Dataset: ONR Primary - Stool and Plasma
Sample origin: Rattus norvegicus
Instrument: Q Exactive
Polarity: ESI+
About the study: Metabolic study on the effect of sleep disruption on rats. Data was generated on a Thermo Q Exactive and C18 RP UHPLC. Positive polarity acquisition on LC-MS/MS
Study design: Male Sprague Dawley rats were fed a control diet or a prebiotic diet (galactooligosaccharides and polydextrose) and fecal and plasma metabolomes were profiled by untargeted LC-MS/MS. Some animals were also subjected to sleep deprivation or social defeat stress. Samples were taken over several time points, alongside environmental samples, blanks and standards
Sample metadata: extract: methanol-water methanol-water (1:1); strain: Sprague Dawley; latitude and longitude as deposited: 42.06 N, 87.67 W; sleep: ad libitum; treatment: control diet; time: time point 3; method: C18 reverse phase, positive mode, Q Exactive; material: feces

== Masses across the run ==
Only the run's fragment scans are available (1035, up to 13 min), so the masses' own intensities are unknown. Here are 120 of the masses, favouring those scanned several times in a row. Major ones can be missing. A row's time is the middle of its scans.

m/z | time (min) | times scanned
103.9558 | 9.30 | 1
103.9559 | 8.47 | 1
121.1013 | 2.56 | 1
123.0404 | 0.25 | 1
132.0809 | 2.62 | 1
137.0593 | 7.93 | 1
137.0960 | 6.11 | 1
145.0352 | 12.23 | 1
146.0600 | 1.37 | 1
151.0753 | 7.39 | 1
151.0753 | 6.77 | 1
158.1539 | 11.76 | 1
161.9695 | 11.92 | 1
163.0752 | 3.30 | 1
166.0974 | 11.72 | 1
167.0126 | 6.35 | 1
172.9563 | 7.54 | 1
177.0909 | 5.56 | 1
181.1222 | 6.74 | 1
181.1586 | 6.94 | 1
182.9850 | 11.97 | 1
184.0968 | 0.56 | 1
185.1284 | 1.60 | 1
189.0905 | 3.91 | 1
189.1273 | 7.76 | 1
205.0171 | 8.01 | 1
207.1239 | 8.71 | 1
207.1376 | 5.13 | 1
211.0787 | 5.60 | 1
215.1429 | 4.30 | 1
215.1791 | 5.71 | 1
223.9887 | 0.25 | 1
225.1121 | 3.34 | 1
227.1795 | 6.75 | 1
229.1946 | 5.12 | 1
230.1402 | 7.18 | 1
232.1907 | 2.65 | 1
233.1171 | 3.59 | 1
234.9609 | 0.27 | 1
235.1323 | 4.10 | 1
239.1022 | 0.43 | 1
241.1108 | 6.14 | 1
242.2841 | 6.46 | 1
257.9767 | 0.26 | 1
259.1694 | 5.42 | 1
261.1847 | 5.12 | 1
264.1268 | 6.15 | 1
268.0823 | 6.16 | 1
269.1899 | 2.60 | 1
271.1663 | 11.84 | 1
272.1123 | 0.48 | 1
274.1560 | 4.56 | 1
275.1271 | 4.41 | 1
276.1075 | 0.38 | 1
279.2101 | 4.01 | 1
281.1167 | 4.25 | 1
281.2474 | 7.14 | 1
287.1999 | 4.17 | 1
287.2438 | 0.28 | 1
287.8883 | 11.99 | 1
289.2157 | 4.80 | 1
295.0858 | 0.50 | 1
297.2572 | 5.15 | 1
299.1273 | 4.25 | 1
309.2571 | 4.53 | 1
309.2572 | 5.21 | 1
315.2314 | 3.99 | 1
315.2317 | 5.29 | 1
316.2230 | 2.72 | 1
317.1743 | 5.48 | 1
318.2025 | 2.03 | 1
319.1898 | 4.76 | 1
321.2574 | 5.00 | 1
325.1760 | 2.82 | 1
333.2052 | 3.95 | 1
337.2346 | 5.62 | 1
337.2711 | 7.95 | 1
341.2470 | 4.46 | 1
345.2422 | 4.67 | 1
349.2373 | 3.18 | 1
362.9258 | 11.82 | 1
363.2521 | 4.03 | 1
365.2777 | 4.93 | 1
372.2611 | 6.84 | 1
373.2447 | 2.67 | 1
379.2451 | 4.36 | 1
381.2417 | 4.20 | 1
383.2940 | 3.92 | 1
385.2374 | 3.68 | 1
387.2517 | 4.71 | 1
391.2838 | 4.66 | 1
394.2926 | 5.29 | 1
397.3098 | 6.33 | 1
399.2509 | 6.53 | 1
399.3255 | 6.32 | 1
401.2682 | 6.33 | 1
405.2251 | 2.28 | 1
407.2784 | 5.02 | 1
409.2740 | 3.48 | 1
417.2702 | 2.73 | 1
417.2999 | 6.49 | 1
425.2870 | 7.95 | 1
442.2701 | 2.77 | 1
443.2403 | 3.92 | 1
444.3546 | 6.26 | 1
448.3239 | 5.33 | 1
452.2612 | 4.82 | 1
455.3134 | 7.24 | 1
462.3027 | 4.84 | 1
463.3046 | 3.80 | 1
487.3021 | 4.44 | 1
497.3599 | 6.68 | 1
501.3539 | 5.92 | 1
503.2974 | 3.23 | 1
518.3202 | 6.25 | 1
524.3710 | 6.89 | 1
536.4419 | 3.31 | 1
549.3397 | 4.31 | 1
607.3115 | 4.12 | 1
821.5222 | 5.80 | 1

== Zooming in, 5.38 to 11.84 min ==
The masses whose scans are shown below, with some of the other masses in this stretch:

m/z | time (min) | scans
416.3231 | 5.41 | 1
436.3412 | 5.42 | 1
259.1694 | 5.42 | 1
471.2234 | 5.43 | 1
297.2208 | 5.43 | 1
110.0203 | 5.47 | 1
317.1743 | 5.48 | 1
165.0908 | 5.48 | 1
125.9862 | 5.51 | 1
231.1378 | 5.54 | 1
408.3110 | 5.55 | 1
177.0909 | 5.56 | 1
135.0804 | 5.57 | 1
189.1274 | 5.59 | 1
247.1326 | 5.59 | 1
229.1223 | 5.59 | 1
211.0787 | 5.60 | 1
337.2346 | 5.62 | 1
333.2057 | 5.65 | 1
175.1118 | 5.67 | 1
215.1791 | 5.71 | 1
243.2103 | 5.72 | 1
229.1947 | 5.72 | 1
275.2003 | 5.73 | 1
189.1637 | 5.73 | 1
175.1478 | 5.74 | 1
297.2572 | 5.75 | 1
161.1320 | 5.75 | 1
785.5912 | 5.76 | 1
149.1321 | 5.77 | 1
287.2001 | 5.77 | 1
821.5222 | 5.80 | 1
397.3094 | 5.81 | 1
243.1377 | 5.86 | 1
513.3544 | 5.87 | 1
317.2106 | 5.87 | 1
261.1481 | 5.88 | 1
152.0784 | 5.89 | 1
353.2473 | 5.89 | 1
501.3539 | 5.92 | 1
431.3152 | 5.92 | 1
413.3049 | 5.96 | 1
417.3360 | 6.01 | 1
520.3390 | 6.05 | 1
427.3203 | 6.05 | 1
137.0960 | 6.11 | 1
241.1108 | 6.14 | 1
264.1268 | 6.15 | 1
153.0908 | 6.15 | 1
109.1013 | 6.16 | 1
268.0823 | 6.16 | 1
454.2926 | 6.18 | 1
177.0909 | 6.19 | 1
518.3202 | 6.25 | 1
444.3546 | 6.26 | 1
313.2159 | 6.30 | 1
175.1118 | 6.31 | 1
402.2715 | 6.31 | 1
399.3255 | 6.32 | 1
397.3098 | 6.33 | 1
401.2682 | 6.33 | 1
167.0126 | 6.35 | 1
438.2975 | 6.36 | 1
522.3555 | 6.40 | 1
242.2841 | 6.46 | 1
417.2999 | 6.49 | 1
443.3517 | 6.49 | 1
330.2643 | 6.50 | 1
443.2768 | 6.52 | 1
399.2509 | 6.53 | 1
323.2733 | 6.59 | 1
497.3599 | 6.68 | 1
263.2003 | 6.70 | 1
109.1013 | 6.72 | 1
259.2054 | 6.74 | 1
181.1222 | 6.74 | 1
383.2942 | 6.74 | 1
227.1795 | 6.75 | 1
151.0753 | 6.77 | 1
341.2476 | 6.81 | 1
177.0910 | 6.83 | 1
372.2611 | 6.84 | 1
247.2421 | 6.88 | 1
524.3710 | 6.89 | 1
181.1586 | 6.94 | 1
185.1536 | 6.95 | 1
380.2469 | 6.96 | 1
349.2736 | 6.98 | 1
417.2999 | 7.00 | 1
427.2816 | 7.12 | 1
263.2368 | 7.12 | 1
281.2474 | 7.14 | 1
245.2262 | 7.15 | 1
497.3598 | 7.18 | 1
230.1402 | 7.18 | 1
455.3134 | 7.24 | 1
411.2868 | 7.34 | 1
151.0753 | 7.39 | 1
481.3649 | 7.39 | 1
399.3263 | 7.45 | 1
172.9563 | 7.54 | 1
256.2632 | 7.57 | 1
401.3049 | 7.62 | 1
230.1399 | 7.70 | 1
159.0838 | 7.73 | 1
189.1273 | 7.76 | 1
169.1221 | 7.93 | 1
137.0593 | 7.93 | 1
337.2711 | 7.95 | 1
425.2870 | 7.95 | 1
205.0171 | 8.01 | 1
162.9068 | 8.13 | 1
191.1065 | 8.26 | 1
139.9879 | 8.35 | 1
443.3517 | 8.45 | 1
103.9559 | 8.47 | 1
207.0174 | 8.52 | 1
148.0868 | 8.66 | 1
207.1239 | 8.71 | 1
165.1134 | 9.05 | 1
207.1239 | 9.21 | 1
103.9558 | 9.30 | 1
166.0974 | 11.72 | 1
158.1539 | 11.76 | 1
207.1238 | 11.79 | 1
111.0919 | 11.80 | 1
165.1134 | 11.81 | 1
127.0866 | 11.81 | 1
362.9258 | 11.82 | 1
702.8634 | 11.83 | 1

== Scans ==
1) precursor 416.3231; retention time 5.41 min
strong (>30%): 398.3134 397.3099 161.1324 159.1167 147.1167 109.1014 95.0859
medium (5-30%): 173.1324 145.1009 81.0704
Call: The ion is C27H43O3+. Likely class: Steroids and steroid derivatives. The selected precursor is its M+1 isotope peak.

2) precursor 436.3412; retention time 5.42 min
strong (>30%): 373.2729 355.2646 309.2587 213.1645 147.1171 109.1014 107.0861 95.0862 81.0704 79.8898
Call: C26H46NO4+; most likely C26H42O4 as [M+NH4]+. No structure assigned.
Ranked candidates for C26H42O4 [M+NH4]+:
  CCOC(=O)CCC(C)C1CCC2C3CCC4CC(O)CCC4(C)C3CC(=O)C12C (in silico): 0.19
  COC(=O)CCC(C)C1CCC2C3CCC4CC(OC)CCC4(C)C3CC(=O)C12C: 0.06
  not listed: 0.75
Fragment ions:
  373.2729: C24H37O3+
  355.2646: C24H35O2+
  309.2587: C23H33+
  213.1645: C16H21+
  147.1171: C11H15+
  109.1014: C8H13+
  107.0861: C8H11+
  95.0862: C7H11+
  81.0704: C6H9+

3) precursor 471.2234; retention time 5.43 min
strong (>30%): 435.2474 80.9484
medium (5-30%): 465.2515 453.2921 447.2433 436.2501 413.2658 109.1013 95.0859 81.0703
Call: Precursor loses HCl to 435.2474. Fragments with one fitting formula: 109.1013 C8H13+, 95.0859 C7H11+, 81.0703 C6H9+.

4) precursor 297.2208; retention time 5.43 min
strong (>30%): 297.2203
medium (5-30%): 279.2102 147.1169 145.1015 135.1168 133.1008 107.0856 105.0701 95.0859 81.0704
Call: Tentative composition C21H29O+.
Fragment ions:
  297.2203: precursor
  279.2102: C21H27+
  147.1169: C11H15+
  145.1015: C11H13+
  135.1168: C10H15+
  133.1008: C10H13+
  107.0856: C8H11+
  105.0701: C8H9+
  95.0859: C7H11+
  81.0704: C6H9+

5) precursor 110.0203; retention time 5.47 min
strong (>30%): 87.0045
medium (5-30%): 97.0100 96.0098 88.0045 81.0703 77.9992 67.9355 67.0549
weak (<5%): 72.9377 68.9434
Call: Likely inorganic or metal-containing ion. This scan alone may not settle the call.

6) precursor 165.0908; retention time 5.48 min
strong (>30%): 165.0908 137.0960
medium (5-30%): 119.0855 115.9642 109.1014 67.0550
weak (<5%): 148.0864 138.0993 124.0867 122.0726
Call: C10H13O2+; most likely C10H12O2 as [M+H]+. No structure assigned.
Ranked candidates for C10H12O2 [M+H]+:
  Duroquinone, CC1=C(C)C(=O)C(C)=C(C)C1=O: 0.47
  not listed: 0.53
Fragment ions:
  165.0908: precursor
  137.0960: C9H13O+
  122.0726: C8H10O+•
  119.0855: C9H11+
  109.1014: C8H13+
  67.0550: C5H7+

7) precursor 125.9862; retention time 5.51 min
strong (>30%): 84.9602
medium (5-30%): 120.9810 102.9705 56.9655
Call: Probably not a sample metabolite as such: calcium adduct ion, CaC3H4NO2+.

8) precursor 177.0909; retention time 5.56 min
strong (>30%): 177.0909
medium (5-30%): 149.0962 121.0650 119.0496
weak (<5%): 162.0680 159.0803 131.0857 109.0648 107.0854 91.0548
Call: C11H13O2+; most likely C11H12O2 as [M+H]+. No structure assigned.
Fragment ions:
  177.0909: precursor
  162.0680: C10H10O2+•
  159.0803: C11H11O+
  149.0962: C10H13O+
  131.0857: C10H11+
  121.0650: C8H9O+
  119.0496: C8H7O+
  109.0648: C7H9O+
  107.0854: C8H11+
  91.0548: C7H7+

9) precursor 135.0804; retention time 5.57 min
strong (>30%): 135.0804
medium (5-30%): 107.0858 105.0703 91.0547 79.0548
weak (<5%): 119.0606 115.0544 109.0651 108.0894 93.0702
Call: The ion is C9H11O+.
Fragment ions:
  135.0804: precursor
  109.0651: C7H9O+
  107.0858: C8H11+
  105.0703: C8H9+
  93.0702: C7H9+
  91.0547: C7H7+
  79.0548: C6H7+

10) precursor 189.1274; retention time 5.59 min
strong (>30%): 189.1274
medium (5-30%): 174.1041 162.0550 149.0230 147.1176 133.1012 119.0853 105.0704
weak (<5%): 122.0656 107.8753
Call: The ion is C13H17O+.
Ranked candidates for C13H16O [M+H]+:
  9-methylidenetricyclo[6.2.2.01,6]dodec-5-en-4-one, C=C1CC23CCC(=O)C=C2CC1CC3: 0.11
  2,5,6,7-tetramethyl-2,3-dihydroinden-1-one, Cc1cc2c(c(C)c1C)C(=O)C(C)C2 (in silico): 0.03
  not listed: 0.86
Fragment ions:
  189.1274: precursor
  174.1041: C12H14O+•
  147.1176: C11H15+
  133.1012: C10H13+
  119.0853: C9H11+
  105.0704: C8H9+

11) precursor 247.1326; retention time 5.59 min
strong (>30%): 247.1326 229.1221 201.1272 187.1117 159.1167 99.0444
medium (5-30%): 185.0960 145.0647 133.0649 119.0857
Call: The ion is C15H19O3+.
Fragment ions:
  247.1326: precursor
  229.1221: C15H17O2+
  201.1272: C14H17O+
  187.1117: C13H15O+
  185.0960: C13H13O+
  159.1167: C12H15+
  145.0647: C10H9O+
  133.0649: C9H9O+
  119.0857: C9H11+
  99.0444: C5H7O2+

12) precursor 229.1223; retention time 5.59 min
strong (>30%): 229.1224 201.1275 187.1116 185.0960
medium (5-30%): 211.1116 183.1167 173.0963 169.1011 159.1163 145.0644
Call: The ion is C15H17O2+.
Fragment ions:
  229.1224: precursor
  211.1116: C15H15O+
  201.1275: C14H17O+
  187.1116: C13H15O+
  185.0960: C13H13O+
  183.1167: C14H15+
  173.0963: C12H13O+
  169.1011: C13H13+
  159.1163: C12H15+
  145.0644: C10H9O+

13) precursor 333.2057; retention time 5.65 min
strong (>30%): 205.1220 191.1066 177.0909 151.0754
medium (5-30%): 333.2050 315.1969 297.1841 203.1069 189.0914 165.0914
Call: C20H29O4+; most likely C20H28O4 as [M+H]+. No structure assigned.
Ranked candidates for C20H28O4 [M+H]+:
  7'-carboxy-gamma-tocotrienol, CC(=CCCC1(C)CCc2cc(O)c(C)c(C)c2O1)CCC(=O)O: 0.39
  CCOC(=O)C(C)=CCCC1(C)CCc2cc(O)c(C)c(C)c2O1: 0.11
  not listed: 0.50
Fragment ions:
  333.2050: precursor
  315.1969: C20H27O3+
  205.1220: C13H17O2+
  203.1069: C13H15O2+
  191.1066: C12H15O2+
  189.0914: C12H13O2+
  177.0909: C11H13O2+
  165.0914: C10H13O2+
  151.0754: C9H11O2+

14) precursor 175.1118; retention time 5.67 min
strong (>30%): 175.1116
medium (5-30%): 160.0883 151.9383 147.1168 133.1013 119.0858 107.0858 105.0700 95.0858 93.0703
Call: The ion is C12H15O+.
Fragment ions:
  175.1116: precursor
  160.0883: C11H12O+•
  147.1168: C11H15+
  133.1013: C10H13+
  119.0858: C9H11+
  107.0858: C8H11+
  105.0700: C8H9+
  95.0858: C7H11+
  93.0703: C7H9+

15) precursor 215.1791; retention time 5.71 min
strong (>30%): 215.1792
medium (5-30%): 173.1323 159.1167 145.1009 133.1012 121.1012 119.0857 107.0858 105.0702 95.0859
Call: The ion is C16H23+.
Fragment ions:
  215.1792: precursor
  173.1323: C13H17+
  159.1167: C12H15+
  145.1009: C11H13+
  133.1012: C10H13+
  121.1012: C9H13+
  119.0857: C9H11+
  107.0858: C8H11+
  105.0702: C8H9+
  95.0859: C7H11+

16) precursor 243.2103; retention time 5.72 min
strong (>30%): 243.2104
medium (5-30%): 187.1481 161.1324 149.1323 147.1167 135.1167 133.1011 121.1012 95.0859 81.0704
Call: The ion is C18H27+.
Fragment ions:
  243.2104: precursor
  187.1481: C14H19+
  161.1324: C12H17+
  149.1323: C11H17+
  147.1167: C11H15+
  135.1167: C10H15+
  133.1011: C10H13+
  121.1012: C9H13+
  95.0859: C7H11+
  81.0704: C6H9+

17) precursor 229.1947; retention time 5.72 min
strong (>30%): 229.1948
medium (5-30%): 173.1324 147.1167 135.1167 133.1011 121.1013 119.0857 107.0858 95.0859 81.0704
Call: The ion is C17H25+.
Fragment ions:
  229.1948: precursor
  173.1324: C13H17+
  147.1167: C11H15+
  135.1167: C10H15+
  133.1011: C10H13+
  121.1013: C9H13+
  119.0857: C9H11+
  107.0858: C8H11+
  95.0859: C7H11+
  81.0704: C6H9+

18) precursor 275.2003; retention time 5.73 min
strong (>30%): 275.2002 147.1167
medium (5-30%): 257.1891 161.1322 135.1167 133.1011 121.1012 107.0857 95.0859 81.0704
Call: The ion is C18H27O2+. Likely class: Fatty Acyls.
Fragment ions:
  275.2002: precursor
  161.1322: C12H17+
  147.1167: C11H15+
  135.1167: C10H15+
  133.1011: C10H13+
  121.1012: C9H13+
  107.0857: C8H11+
  95.0859: C7H11+
  81.0704: C6H9+

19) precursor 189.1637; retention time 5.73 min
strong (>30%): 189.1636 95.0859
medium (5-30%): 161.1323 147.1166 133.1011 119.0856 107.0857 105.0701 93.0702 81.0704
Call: The ion is C14H21+.
Fragment ions:
  189.1636: precursor
  161.1323: C12H17+
  147.1166: C11H15+
  133.1011: C10H13+
  119.0856: C9H11+
  107.0857: C8H11+
  105.0701: C8H9+
  95.0859: C7H11+
  93.0702: C7H9+
  81.0704: C6H9+

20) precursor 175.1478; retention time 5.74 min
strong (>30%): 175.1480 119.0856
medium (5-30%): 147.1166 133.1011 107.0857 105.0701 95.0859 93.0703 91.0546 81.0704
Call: The ion is C13H19+.
Fragment ions:
  175.1480: precursor
  147.1166: C11H15+
  133.1011: C10H13+
  119.0856: C9H11+
  107.0857: C8H11+
  105.0701: C8H9+
  95.0859: C7H11+
  93.0703: C7H9+
  91.0546: C7H7+
  81.0704: C6H9+

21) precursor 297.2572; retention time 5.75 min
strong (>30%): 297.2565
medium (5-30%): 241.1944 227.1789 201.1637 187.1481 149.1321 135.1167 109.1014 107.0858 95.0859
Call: The ion is C22H33+.
Fragment ions:
  297.2565: precursor
  241.1944: C18H25+
  227.1789: C17H23+
  201.1637: C15H21+
  187.1481: C14H19+
  149.1321: C11H17+
  135.1167: C10H15+
  109.1014: C8H13+
  107.0858: C8H11+
  95.0859: C7H11+

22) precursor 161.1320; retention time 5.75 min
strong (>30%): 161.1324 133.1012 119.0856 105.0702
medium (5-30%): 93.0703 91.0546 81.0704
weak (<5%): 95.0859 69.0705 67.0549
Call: The ion is C12H17+.
Fragment ions:
  161.1324: precursor
  133.1012: C10H13+
  119.0856: C9H11+
  105.0702: C8H9+
  95.0859: C7H11+
  93.0703: C7H9+
  91.0546: C7H7+
  81.0704: C6H9+
  69.0705: C5H9+
  67.0549: C5H7+

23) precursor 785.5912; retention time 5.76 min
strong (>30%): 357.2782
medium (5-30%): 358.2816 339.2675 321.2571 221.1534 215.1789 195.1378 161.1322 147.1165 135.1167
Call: The ion is C48H81O8+. Likely class: Steroids and steroid derivatives.
Fragment ions:
  357.2782: C24H37O2+
  339.2675: C24H35O+
  321.2571: C24H33+
  221.1534: C14H21O2+
  215.1789: C16H23+
  195.1378: C12H19O2+
  161.1322: C12H17+
  147.1165: C11H15+
  135.1167: C10H15+

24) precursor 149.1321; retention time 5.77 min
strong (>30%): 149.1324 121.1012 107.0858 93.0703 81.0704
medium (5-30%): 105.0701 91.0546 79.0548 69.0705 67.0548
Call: The ion is C11H17+.
Fragment ions:
  149.1324: precursor
  121.1012: C9H13+
  107.0858: C8H11+
  105.0701: C8H9+
  93.0703: C7H9+
  91.0546: C7H7+
  81.0704: C6H9+
  79.0548: C6H7+
  69.0705: C5H9+
  67.0548: C5H7+

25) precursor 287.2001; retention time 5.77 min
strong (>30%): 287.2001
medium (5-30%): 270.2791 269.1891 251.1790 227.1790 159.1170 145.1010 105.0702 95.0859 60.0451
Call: The ion is C19H27O2+.
Fragment ions:
  287.2001: precursor
  251.1790: C19H23+
  227.1790: C17H23+
  159.1170: C12H15+
  145.1010: C11H13+
  105.0702: C8H9+
  95.0859: C7H11+

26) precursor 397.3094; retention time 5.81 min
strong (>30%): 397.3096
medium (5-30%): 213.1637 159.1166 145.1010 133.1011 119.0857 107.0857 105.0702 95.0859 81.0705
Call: The ion is C27H41O2+.
Fragment ions:
  397.3096: precursor
  213.1637: C16H21+
  159.1166: C12H15+
  145.1010: C11H13+
  133.1011: C10H13+
  119.0857: C9H11+
  107.0857: C8H11+
  105.0702: C8H9+
  95.0859: C7H11+
  81.0705: C6H9+

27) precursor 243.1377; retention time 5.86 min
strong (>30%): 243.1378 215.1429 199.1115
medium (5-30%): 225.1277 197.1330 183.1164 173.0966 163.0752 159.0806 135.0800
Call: The ion is C16H19O2+.
Fragment ions:
  243.1378: precursor
  225.1277: C16H17O+
  215.1429: C15H19O+
  199.1115: C14H15O+
  197.1330: C15H17+
  183.1164: C14H15+
  173.0966: C12H13O+
  163.0752: C10H11O2+
  159.0806: C11H11O+
  135.0800: C9H11O+

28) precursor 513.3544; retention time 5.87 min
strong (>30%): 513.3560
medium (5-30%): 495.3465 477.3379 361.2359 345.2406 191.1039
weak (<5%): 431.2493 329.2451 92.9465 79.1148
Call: C30H50NaO5+; most likely C30H50O5 as [M+Na]+. No structure assigned. Likely class: Prenol lipids.
Fragment ions:
  513.3560: precursor
  495.3465: C30H48NaO4+
  361.2359: C20H34NaO4+
  345.2406: C20H34NaO3+
  329.2451: C20H34NaO2+
  191.1039: C10H16NaO2+

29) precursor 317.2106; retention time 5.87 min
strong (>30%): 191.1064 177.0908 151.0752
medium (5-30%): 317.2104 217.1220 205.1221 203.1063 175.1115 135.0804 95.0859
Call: The ion is C20H29O3+.
Fragment ions:
  317.2104: precursor
  217.1220: C14H17O2+
  205.1221: C13H17O2+
  203.1063: C13H15O2+
  191.1064: C12H15O2+
  177.0908: C11H13O2+
  175.1115: C12H15O+
  151.0752: C9H11O2+
  135.0804: C9H11O+
  95.0859: C7H11+

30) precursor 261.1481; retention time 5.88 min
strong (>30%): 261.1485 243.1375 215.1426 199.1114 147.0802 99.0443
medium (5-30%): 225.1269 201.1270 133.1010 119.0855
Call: C16H21O3+; most likely C16H20O3 as [M+H]+. No structure assigned.
Ranked candidates:
  CC(O)C=CC1C=CC(=O)C1=CCCCCCC(=O)O as [M+H-H2O]+: 0.06
  CC=CCC1C=CC(=O)C1=CCC1CCCC(=O)O1 as [M+H]+: 0.05
  not listed: 0.89
Fragment ions:
  261.1485: precursor
  243.1375: C16H19O2+
  225.1269: C16H17O+
  215.1426: C15H19O+
  201.1270: C14H17O+
  199.1114: C14H15O+
  147.0802: C10H11O+
  133.1010: C10H13+
  119.0855: C9H11+
  99.0443: C5H7O2+

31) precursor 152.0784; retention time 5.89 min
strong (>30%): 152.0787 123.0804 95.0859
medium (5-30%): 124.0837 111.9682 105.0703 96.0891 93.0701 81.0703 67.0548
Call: The ion is C9H11O2+. The selected precursor is its M+1 isotope peak.

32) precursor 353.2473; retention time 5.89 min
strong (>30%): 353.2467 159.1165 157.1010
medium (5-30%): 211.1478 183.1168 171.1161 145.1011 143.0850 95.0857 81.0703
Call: The ion is C24H33O2+.
Fragment ions:
  353.2467: precursor
  211.1478: C16H19+
  183.1168: C14H15+
  171.1161: C13H15+
  159.1165: C12H15+
  157.1010: C12H13+
  145.1011: C11H13+
  143.0850: C11H11+
  95.0857: C7H11+
  81.0703: C6H9+

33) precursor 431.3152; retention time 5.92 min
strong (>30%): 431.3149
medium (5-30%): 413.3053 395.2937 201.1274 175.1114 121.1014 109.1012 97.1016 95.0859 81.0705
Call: C27H43O4+; most likely C27H42O4 as [M+H]+. No structure assigned. Likely class: Steroids and steroid derivatives.
Ranked candidates for C27H42O4 [M+H]+:
  3beta-hydroxycholest-5-en-7-one-26-oate, CC(CCCC(C)C1CCC2C3C(=O)C=C4CC(O)CCC4(C)C3CCC12C)C(=O)O: 0.42
  CC(CCCC(C)C1CCC2C3CCC4CC(=O)C=C(O)C4(C)C3CCC12C)C(=O)O: 0.03
  not listed: 0.55
Fragment ions:
  431.3149: precursor
  413.3053: C27H41O3+
  395.2937: C27H39O2+
  201.1274: C14H17O+
  175.1114: C12H15O+
  121.1014: C9H13+
  109.1012: C8H13+
  97.1016: C7H13+
  95.0859: C7H11+
  81.0705: C6H9+

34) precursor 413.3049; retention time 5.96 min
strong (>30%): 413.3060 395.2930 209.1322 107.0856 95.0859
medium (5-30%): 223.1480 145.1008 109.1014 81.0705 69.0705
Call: Appears at about the same time as scan 33, and the two masses fit one molecule, C27H42O4, as [M+H]+ there and [M+H-H2O]+ here. That would make the ion C27H41O3+.
Fragment ions:
  413.3060: precursor
  223.1480: C17H19+
  209.1322: C16H17+
  145.1008: C11H13+
  109.1014: C8H13+
  107.0856: C8H11+
  95.0859: C7H11+
  81.0705: C6H9+
  69.0705: C5H9+

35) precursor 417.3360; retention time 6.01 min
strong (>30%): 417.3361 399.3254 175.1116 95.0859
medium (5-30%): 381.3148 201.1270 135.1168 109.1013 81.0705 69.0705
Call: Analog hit: cholestan-6-oxo-3,5-diol (LMST01010126) | CC(C)CCCC(C)C1CCC2C3CC(=O)C4(O)CC(O)CCC4(C)C3CCC12C | [M+H-H2O]+ | delta +15.9949 | +O. Ion formula C27H45O3+. Suggests an extra oxygen (hydroxylated or oxidized form). The link is tentative.
Fragment ions:
  417.3361: precursor
  399.3254: C27H43O2+
  381.3148: C27H41O+
  201.1270: C14H17O+
  175.1116: C12H15O+
  135.1168: C10H15+
  109.1013: C8H13+
  95.0859: C7H11+
  81.0705: C6H9+
  69.0705: C5H9+

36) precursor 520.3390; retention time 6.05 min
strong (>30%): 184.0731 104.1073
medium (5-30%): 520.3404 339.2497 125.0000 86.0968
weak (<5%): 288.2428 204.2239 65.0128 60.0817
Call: lysophosphatidylcholine; LPC 18:2; C26H50NO7P; [M+H]+. Double-bond position and branching are not determined.
Fragment ions:
  520.3404: precursor
  184.0731: C5H15NO4P+
  125.0000: C2H6O4P+
  104.1073: C5H14NO+
  86.0968: C5H12N+
  60.0817: C3H10N+

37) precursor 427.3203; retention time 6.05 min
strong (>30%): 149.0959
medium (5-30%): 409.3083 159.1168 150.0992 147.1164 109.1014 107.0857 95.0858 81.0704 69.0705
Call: The ion is C28H43O3+.
Fragment ions:
  159.1168: C12H15+
  149.0959: C10H13O+
  147.1164: C11H15+
  109.1014: C8H13+
  107.0857: C8H11+
  95.0858: C7H11+
  81.0704: C6H9+
  69.0705: C5H9+

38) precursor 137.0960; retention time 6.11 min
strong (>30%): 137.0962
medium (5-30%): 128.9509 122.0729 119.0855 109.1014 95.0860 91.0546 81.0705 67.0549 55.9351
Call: The ion is C9H13O+.
Fragment ions:
  137.0962: precursor
  122.0729: C8H10O+•
  119.0855: C9H11+
  109.1014: C8H13+
  95.0860: C7H11+
  91.0546: C7H7+
  81.0705: C6H9+
  67.0549: C5H7+

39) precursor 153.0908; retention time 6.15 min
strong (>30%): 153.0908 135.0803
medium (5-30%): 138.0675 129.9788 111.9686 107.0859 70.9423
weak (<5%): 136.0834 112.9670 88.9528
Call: The ion is C9H13O2+.
Fragment ions:
  153.0908: precursor
  138.0675: C8H10O2+•
  135.0803: C9H11O+
  107.0859: C8H11+

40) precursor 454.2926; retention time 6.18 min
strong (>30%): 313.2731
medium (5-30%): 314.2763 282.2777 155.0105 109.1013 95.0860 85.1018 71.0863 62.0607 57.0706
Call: lysophosphatidylethanolamine; LPE 16:0; C21H44NO7P; [M+H]+.
Fragment ions:
  313.2731: C19H37O3+
  155.0105: C3H8O5P+
  109.1013: C8H13+
  95.0860: C7H11+
  85.1018: C6H13+
  71.0863: C5H11+
  62.0607: C2H8NO+
  57.0706: C4H9+

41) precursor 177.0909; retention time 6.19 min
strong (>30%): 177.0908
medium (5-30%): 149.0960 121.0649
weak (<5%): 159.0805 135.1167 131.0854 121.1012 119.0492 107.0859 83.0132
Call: The ion is C11H13O2+.
Fragment ions:
  177.0908: precursor
  159.0805: C11H11O+
  149.0960: C10H13O+
  131.0854: C10H11+
  121.1012: C9H13+
  121.0649: C8H9O+
  119.0492: C8H7O+
  107.0859: C8H11+
  83.0132: C4H3O2+

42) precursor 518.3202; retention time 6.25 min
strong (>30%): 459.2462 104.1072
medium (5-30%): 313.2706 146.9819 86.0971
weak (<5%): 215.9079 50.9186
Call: LPC 16:0, C24H50NO7P, [M+Na]+ (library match). Branching and the place of the chain on the backbone are not determined.
Fragment ions:
  146.9819: C2H5NaO4P+
  104.1072: C5H14NO+
  86.0971: C5H12N+

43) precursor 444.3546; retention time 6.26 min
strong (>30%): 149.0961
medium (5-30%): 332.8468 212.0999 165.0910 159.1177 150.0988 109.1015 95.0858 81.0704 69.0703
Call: The ion is C29H47O3+. The selected precursor is its M+1 isotope peak.

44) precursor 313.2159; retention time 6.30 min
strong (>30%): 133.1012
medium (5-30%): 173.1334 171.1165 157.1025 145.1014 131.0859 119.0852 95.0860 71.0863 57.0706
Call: The ion is C21H29O2+.
Ranked candidates for C21H28O2 [M+H]+:
  CC(=O)OC1CCC2C3CCc4cc(C)ccc4C3CCC12C: 0.12
  CC(=O)OC1CCC2C3CCc4c(C)cccc4C3CCC12C: 0.08
  not listed: 0.80
Fragment ions:
  173.1334: C13H17+
  171.1165: C13H15+
  145.1014: C11H13+
  133.1012: C10H13+
  131.0859: C10H11+
  119.0852: C9H11+
  95.0860: C7H11+
  71.0863: C5H11+
  57.0706: C4H9+

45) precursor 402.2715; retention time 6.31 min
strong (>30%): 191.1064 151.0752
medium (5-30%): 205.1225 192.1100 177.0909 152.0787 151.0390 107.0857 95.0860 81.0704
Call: Tentatively 11'-carboxy-gamma-tocotrienol, CC(=CCCC1(C)CCc2cc(O)c(C)c(C)c2O1)CCC=C(C)CCC(=O)O (C25H36O4, [M+H]+). Likely class: Prenol lipids. The selected precursor is its M+1 isotope peak.

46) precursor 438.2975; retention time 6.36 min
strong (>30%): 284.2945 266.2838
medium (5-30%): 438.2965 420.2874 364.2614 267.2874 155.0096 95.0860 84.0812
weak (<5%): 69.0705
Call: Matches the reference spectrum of LPE O-16:1: C21H44NO6P, ion [M+H]+.
Fragment ions:
  438.2965: precursor
  420.2874: C21H43NO5P+
  364.2614: C18H39NO4P+
  284.2945: C18H38NO+
  266.2838: C18H36N+
  95.0860: C7H11+
  84.0812: C5H10N+

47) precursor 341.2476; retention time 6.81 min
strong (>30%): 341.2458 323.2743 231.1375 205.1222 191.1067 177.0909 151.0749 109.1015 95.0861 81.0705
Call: Tentative composition C23H33O2+.
Ranked candidates for C23H32O2 [M+H]+:
  COc1cc(C)c2c(c1)C=CC(C)(CCC=C(C)CCC=C(C)C)O2: 0.14
  Plastoquinone 3, CC(C)=CCCC(C)=CCCC(C)=CCC1=CC(=O)C(C)=C(C)C1=O: 0.06
  not listed: 0.80
Fragment ions:
  341.2458: precursor
  231.1375: C15H19O2+
  205.1222: C13H17O2+
  191.1067: C12H15O2+
  177.0909: C11H13O2+
  151.0749: C9H11O2+
  109.1015: C8H13+
  95.0861: C7H11+
  81.0705: C6H9+

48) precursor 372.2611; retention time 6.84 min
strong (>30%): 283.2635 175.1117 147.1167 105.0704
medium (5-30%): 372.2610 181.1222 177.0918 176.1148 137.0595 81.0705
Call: Fragments with one fitting formula: 147.1167 C11H15+, 105.0704 C8H9+, 81.0705 C6H9+.

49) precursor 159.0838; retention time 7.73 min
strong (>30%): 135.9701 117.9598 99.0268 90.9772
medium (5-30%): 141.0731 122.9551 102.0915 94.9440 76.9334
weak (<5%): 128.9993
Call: Precursor loses H2O to 141.0731.

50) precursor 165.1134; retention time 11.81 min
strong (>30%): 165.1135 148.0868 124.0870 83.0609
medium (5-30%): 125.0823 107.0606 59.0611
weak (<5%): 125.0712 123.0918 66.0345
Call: The ion is C8H13N4+.
Fragment ions:
  165.1135: precursor
  148.0868: C8H10N3+
  125.0823: C5H9N4+
  124.0870: C6H10N3+
  123.0918: C7H11N2+
  107.0606: C6H7N2+
  83.0609: C4H7N2+
  66.0345: C4H4N+
  59.0611: C2H7N2+

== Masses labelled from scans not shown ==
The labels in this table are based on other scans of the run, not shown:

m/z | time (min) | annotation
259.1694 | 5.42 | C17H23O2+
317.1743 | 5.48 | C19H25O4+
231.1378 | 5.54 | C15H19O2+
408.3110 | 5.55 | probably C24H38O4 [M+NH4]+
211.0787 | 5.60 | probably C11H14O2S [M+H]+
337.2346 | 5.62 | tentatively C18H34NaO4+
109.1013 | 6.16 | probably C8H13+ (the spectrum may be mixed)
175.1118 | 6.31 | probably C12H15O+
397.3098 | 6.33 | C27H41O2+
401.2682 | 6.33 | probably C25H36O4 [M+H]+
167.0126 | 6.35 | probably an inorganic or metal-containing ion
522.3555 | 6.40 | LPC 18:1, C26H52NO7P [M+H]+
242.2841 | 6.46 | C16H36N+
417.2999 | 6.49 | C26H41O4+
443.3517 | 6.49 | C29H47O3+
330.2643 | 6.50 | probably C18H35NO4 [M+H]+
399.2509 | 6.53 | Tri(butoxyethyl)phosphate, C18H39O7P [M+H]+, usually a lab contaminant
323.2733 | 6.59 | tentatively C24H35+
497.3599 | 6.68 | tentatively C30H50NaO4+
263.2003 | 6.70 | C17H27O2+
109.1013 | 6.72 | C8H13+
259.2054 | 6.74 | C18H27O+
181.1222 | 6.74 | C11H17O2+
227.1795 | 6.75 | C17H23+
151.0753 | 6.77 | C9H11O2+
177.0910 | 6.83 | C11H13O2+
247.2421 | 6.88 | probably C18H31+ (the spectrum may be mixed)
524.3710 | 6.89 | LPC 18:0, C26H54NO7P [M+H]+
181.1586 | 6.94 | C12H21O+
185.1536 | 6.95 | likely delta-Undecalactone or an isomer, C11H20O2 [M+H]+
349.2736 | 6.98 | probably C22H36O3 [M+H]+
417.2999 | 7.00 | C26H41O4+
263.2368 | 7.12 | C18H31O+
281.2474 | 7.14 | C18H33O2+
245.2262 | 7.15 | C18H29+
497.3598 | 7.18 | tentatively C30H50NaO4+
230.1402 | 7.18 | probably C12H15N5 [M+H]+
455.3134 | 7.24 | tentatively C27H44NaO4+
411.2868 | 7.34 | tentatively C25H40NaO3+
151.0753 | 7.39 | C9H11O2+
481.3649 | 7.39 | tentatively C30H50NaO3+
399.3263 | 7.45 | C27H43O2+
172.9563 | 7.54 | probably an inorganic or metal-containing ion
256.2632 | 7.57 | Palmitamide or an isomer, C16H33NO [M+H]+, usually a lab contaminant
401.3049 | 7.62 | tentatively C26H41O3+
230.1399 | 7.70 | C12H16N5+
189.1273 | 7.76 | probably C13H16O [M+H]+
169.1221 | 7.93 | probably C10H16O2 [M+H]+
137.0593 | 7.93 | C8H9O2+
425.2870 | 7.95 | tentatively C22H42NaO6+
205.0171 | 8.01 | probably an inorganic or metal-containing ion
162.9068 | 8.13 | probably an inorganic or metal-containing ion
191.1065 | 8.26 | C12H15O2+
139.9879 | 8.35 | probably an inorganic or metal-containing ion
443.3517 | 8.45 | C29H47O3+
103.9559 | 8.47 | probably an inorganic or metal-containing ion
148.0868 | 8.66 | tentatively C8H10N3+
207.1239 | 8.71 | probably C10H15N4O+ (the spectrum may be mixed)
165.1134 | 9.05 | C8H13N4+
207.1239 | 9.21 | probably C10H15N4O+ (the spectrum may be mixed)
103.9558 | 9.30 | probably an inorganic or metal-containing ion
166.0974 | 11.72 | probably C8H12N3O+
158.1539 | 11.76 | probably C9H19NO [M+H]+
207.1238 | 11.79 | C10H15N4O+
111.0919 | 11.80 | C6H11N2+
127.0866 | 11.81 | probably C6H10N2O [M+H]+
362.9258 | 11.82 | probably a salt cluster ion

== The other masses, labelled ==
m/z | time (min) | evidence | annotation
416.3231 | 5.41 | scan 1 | perhaps an isotope peak of C27H43O3+
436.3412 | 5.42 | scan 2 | probably C26H42O4 [M+NH4]+
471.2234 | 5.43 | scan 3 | not assigned
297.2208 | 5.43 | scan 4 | tentatively C21H29O+
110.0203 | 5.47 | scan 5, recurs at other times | probably an inorganic or metal-containing ion (perhaps background, or a peak's tail)
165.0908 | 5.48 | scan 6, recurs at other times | probably C10H12O2 [M+H]+ (perhaps background, or a peak's tail)
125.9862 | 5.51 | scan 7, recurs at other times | probably a calcium adduct ion (perhaps background, or a peak's tail)
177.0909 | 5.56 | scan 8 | probably C11H12O2 [M+H]+
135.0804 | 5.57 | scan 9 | C9H11O+
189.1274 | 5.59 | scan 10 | C13H17O+
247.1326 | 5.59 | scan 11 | C15H19O3+
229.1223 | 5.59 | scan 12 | C15H17O2+
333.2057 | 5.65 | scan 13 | probably C20H28O4 [M+H]+
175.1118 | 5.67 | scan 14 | C12H15O+
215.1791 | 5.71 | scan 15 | C16H23+
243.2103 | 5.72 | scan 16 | C18H27+
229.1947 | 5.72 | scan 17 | C17H25+
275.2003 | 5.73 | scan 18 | C18H27O2+
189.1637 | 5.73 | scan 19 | C14H21+
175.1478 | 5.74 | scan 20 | C13H19+
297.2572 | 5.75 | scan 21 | C22H33+
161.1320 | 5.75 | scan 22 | C12H17+
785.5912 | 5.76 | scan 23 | C48H81O8+
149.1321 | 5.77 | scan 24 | C11H17+
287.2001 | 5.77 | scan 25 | C19H27O2+
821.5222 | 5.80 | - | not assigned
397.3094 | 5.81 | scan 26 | C27H41O2+
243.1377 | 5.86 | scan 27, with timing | probably [M+H-H2O]+ of the molecule that gives 261.1481 (C16H20O3)
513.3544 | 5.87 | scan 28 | probably C30H50O5 [M+Na]+
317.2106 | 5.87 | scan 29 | C20H29O3+
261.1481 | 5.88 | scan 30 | probably C16H20O3 [M+H]+
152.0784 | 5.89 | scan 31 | perhaps an isotope peak of C9H11O2+
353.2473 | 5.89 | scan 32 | C24H33O2+
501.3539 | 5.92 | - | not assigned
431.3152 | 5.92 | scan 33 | probably C27H42O4 [M+H]+
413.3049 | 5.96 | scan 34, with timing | probably [M+H-H2O]+ of the molecule that gives 431.3152 (C27H42O4)
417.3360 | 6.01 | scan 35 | C27H45O3+
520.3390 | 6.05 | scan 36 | LPC 18:2, C26H50NO7P [M+H]+
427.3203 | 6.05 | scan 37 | C28H43O3+
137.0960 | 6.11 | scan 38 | C9H13O+
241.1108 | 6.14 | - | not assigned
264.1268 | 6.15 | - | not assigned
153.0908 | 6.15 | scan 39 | C9H13O2+
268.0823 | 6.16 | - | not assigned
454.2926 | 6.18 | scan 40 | LPE 16:0, C21H44NO7P [M+H]+
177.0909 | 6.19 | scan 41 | C11H13O2+
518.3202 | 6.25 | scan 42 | putatively LPC 16:0, C24H50NO7P [M+Na]+
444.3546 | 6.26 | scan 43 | perhaps an isotope peak of C29H47O3+
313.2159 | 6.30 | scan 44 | C21H29O2+
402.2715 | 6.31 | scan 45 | perhaps an isotope peak of C25H37O4+
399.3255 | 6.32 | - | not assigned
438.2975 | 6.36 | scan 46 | putatively LPE O-16:1, C21H44NO6P [M+H]+
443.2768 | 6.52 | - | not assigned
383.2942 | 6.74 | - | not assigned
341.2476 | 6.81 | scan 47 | tentatively C23H33O2+
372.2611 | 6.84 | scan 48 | not assigned
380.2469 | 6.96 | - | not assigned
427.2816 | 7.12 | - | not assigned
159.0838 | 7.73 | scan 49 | not assigned
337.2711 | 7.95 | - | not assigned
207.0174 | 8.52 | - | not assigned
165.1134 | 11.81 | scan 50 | C8H13N4+
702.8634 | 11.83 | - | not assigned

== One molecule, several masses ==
- At 5.88 min, 2 masses probably come from one molecule, C16H20O3: 261.1481 [M+H]+ and 243.1377 [M+H-H2O]+.
- At 5.92 min, 2 masses probably come from one molecule, C27H42O4: 431.3152 [M+H]+ and 413.3049 [M+H-H2O]+.